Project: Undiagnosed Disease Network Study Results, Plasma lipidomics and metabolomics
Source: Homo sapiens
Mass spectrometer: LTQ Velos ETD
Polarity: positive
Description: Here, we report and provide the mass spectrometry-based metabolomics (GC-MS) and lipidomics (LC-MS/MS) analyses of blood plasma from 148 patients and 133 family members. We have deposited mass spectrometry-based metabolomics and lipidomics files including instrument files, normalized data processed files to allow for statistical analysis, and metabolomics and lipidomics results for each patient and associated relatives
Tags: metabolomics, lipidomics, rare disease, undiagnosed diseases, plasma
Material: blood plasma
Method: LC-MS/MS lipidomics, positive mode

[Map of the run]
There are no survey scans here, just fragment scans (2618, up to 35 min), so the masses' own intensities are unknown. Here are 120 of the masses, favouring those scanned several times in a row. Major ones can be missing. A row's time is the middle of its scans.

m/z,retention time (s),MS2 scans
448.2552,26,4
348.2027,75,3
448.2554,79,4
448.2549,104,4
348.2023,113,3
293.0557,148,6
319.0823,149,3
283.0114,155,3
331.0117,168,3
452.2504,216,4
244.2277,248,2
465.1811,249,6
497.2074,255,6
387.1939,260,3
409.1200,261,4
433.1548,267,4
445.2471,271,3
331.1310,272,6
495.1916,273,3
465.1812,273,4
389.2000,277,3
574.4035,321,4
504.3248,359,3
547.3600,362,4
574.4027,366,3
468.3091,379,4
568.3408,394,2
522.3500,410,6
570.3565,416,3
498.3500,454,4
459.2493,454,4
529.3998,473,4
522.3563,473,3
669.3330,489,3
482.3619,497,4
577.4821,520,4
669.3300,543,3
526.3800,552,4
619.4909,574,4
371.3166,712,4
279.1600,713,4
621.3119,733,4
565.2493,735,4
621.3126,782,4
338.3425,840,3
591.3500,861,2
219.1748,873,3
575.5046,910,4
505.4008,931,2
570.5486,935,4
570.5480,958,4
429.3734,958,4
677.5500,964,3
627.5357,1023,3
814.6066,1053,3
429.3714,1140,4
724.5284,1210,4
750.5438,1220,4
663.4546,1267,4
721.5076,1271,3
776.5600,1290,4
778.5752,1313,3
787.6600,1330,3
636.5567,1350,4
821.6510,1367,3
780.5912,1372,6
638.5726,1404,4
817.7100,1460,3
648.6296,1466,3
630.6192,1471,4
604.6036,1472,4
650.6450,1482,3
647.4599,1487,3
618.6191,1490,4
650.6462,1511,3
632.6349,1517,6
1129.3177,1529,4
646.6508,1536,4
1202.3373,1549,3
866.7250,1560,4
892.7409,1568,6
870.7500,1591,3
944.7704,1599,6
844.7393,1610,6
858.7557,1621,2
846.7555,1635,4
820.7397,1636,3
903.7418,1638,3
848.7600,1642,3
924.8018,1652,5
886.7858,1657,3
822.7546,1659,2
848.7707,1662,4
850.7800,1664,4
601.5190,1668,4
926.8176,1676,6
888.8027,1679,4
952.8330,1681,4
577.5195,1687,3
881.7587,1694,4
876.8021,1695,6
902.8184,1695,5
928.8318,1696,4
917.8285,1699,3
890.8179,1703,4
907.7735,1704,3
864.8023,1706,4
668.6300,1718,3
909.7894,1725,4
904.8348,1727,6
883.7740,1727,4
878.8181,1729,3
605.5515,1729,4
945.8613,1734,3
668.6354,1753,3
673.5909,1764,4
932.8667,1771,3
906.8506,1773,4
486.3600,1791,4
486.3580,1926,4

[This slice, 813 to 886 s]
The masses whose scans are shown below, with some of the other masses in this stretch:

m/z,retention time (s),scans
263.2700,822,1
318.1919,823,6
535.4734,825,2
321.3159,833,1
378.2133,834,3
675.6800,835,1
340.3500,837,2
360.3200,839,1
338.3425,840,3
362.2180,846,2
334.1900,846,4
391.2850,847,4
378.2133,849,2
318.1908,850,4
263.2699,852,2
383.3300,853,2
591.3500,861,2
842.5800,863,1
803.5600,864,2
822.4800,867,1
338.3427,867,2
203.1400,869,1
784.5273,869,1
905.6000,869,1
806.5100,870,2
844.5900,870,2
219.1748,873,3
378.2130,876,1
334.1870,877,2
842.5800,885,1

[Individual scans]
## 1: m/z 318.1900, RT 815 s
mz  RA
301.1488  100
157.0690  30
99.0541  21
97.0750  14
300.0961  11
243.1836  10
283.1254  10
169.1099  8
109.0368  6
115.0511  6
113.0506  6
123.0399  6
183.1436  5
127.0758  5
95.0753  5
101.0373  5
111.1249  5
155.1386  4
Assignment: Ion formula C15H28NO6+; adduct and structure open. This scan alone may not settle the call. Much of the strong signal is not assigned to this ion.

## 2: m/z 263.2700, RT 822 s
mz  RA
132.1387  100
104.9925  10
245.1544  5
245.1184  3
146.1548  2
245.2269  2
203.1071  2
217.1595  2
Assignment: Ion formula probably C14H35N2O2+.
Peak assignments:
- 132.1387 = C7H18NO+

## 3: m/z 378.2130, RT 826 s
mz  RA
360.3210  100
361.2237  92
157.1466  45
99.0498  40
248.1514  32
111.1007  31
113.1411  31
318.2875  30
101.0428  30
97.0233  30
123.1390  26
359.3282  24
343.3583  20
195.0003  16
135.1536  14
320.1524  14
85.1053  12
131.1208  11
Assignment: Ion formula probably C17H32NO8+. This scan alone may not settle the call. Much of the strong signal is not assigned to this ion.

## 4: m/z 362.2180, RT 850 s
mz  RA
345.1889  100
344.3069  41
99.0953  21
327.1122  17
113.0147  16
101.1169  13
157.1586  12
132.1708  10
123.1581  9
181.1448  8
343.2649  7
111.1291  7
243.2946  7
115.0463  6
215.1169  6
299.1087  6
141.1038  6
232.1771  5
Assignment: Ion formula C17H32NO7+; adduct and structure open. This scan alone may not settle the call.

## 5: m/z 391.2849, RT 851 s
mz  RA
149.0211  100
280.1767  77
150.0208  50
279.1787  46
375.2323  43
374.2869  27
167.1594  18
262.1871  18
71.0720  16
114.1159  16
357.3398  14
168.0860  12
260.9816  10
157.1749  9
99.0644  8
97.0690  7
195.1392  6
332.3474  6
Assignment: Ion formula probably C24H39O4+. Much of the strong signal is not assigned to this ion.

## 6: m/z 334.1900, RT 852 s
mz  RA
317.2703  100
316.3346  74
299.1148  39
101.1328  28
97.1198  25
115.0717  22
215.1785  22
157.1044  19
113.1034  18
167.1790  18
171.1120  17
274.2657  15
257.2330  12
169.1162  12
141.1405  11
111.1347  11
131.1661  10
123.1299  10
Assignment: Fragments with one fitting formula: 167.1790 C12H23+, 101.1328 C7H17+.

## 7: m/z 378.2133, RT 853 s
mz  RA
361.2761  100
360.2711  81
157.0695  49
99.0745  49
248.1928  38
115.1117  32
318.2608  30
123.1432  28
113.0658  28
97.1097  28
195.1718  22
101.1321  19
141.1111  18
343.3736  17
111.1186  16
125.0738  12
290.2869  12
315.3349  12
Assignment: Fragments with one fitting formula: 101.1321 C7H17+.

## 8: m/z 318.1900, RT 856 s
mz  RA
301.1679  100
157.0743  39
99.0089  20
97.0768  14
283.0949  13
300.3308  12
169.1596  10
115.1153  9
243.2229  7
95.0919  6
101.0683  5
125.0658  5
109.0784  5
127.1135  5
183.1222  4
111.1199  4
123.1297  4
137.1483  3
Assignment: Ion formula probably C15H28NO6+. This scan alone may not settle the call.

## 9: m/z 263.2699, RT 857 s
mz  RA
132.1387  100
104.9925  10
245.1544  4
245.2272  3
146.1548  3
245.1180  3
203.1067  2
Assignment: Ion formula probably C14H35N2O2+.
Peak assignments:
- 132.1387 = C7H18NO+

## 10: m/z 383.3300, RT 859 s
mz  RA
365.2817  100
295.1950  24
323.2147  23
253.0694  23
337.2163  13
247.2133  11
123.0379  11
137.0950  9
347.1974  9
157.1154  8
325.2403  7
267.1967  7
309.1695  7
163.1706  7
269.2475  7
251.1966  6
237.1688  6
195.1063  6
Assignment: Ion formula probably C27H43O+. This scan alone may not settle the call.

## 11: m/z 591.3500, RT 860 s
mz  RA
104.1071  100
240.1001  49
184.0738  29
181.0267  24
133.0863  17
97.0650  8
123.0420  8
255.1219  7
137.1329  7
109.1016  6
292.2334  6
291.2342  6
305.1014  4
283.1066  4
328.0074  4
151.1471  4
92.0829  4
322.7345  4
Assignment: Fragments with one fitting formula: 137.1329 C10H17+, 133.0863 C6H13O3+, 109.1016 C8H13+, 104.1071 C5H14NO+, 97.0650 C6H9O+. Commonly read as 133.0863 (polyethylene glycol unit), 104.1071 (choline), though other structures fit.

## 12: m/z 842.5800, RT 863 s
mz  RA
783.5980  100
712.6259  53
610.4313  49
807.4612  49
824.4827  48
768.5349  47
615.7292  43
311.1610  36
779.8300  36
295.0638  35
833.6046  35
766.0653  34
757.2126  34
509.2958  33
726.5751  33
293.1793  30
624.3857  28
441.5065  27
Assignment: Ion formula probably C50H76N5O6+. This ion alone may not settle the call.

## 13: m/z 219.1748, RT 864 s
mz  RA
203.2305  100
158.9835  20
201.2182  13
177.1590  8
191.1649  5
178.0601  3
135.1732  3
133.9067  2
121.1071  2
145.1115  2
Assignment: Ion formula probably C15H23O+. This scan alone may not settle the call. Much of the strong signal is not assigned to this ion.

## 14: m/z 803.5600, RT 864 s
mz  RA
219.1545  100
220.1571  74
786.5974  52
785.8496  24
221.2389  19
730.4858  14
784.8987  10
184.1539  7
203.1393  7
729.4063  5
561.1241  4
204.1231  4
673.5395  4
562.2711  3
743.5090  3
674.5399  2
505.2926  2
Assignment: Ion formula probably C48H73N4O6+. What was isolated is the M+2 isotope of that ion.

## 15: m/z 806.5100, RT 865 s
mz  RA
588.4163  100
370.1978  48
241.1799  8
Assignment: C48H69N3NaO6+; most likely C48H69N3O6 as [M+Na]+. No structure assigned. Class: Benzene and substituted derivatives. This scan alone may not settle the call.
Peak assignments:
- 241.1799 = C14H25O3+

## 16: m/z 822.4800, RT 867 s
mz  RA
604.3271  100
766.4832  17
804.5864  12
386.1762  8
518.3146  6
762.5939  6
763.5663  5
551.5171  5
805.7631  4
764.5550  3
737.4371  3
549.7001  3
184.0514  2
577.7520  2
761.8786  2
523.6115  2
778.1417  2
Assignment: Tentatively Irganox 3114, CC(C)(C)c1cc(Cn2c(=O)n(Cc3cc(C(C)(C)C)c(O)c(C(C)(C)C)c3)c(=O)n(Cc3cc(C(C)(C)C)c(O)c(C(C)(C)C)c3)c2=O)cc(C(C)(C)C)c1O or a related isomer (C48H69N3O6, [M+K]+). This ion alone may not settle the call.
Peak assignments:
- 386.1762 = C25H24NO3+
- 518.3146 = C30H45KN3O2+
- 604.3271 = C34H49KN2O5+•

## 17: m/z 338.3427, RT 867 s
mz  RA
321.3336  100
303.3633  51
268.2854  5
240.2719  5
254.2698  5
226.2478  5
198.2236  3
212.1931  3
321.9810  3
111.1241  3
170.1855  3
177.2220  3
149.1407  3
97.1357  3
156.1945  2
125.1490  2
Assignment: Ion formula C22H44NO+; adduct and structure open. This scan alone may not settle the call. Much of the strong signal is not assigned to this ion.

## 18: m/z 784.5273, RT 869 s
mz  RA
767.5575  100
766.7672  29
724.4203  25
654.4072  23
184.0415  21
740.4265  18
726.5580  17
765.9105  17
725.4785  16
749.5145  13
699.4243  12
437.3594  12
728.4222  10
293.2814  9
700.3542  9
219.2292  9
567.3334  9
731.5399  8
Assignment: Appears at about the same time as scan 15, and together they fit one molecule, C48H69N3O6, as [M+Na]+ there and [M+H]+ here. From this scan alone: Ion formula probably C46H75NO7P+. This scan alone may not settle the call.

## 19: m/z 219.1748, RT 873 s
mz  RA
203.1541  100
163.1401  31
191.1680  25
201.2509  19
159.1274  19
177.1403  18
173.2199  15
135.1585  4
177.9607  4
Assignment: Ion formula probably C15H23O+. This scan alone may not settle the call. Much of the strong signal is not assigned to this ion.

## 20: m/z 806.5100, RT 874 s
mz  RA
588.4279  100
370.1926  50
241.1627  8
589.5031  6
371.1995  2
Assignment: C48H69N3NaO6+; most likely C48H69N3O6 as [M+Na]+. No structure assigned. Class: Benzene and substituted derivatives. This scan alone may not settle the call.
Peak assignments:
- 370.1926 = C24H24N3O+

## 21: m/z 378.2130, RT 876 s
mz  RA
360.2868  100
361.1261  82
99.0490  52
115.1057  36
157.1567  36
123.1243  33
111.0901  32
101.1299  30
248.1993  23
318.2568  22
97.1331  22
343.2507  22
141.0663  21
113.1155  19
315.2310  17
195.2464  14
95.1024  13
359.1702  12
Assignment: Fragments with one fitting formula: 141.0663 C6H9N2O2+.

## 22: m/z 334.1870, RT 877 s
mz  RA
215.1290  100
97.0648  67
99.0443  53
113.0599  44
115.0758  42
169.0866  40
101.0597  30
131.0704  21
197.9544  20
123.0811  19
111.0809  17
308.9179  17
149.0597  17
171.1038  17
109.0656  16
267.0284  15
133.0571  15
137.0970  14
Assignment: Ion formula probably C15H28NO7+. The call may need more than this one scan.
Peak assignments:
- 97.0648 = C6H9O+
- 99.0443 = C5H7O2+
- 101.0597 = C5H9O2+
- 109.0656 = C7H9O+
- 111.0809 = C7H11O+
- 113.0599 = C6H9O2+
- 115.0758 = C6H11O2+
- 123.0811 = C8H11O+
- 131.0704 = C6H11O3+
- 137.0970 = C9H13O+
- 149.0597 = C9H9O2+
- 169.0866 = C9H13O3+
- 171.1038 = C12H13N+•
- 215.1290 = C11H19O4+

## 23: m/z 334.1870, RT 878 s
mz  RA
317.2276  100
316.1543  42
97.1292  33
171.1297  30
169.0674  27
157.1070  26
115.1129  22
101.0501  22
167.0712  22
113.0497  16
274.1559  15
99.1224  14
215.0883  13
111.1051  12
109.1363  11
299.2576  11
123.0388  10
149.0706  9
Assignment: Unknown.

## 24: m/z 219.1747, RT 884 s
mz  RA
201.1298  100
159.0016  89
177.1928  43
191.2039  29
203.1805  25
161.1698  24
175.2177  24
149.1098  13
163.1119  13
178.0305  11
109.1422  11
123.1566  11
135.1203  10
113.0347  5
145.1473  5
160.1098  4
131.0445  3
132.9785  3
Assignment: Ion formula probably C15H23O+. This scan alone may not settle the call. Much of the strong signal is not assigned to this ion.

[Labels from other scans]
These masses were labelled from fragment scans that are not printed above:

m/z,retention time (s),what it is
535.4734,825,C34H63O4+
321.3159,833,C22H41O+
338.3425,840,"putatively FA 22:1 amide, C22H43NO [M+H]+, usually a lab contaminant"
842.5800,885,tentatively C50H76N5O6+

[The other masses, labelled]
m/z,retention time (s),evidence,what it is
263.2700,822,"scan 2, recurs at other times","tentatively C14H35N2O2+ (perhaps background, or a peak's tail)"
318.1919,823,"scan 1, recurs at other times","probably C15H28NO6+ (the spectrum may be mixed) (perhaps background, or a peak's tail)"
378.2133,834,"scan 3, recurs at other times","tentatively C17H32NO8+ (the spectrum may be mixed) (perhaps background, or a peak's tail)"
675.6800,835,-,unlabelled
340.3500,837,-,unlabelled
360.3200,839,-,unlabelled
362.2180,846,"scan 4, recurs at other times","probably C17H32NO7+ (perhaps background, or a peak's tail)"
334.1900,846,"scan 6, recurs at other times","unlabelled (perhaps background, or a peak's tail)"
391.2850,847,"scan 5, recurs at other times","tentatively C24H39O4+ (the spectrum may be mixed) (perhaps background, or a peak's tail)"
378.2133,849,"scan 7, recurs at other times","unlabelled (perhaps background, or a peak's tail)"
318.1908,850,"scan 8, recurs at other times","tentatively C15H28NO6+ (perhaps background, or a peak's tail)"
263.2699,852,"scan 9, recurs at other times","tentatively C14H35N2O2+ (perhaps background, or a peak's tail)"
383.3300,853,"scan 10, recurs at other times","tentatively C27H43O+ (perhaps background, or a peak's tail)"
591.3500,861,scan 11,unlabelled
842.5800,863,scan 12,tentatively C50H76N5O6+
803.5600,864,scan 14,perhaps an isotope peak of C48H73N4O6+
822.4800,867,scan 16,"tentatively Irganox 3114 or an isomer, C48H69N3O6 [M+K]+, usually a lab contaminant"
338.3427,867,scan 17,probably C22H44NO+ (the spectrum may be mixed)
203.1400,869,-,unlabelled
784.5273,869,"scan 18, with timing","tentatively C46H75NO7P+, though it may just be [M+H]+ of the molecule that gives 806.5100 (C48H69N3O6)"
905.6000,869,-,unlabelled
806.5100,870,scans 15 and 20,probably C48H69N3O6 [M+Na]+
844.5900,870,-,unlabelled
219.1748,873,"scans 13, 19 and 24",tentatively C15H23O+ (the spectrum may be mixed)
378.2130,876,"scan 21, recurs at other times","unlabelled (perhaps background, or a peak's tail)"
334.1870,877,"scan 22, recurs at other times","tentatively C15H28NO7+ (perhaps background, or a peak's tail)"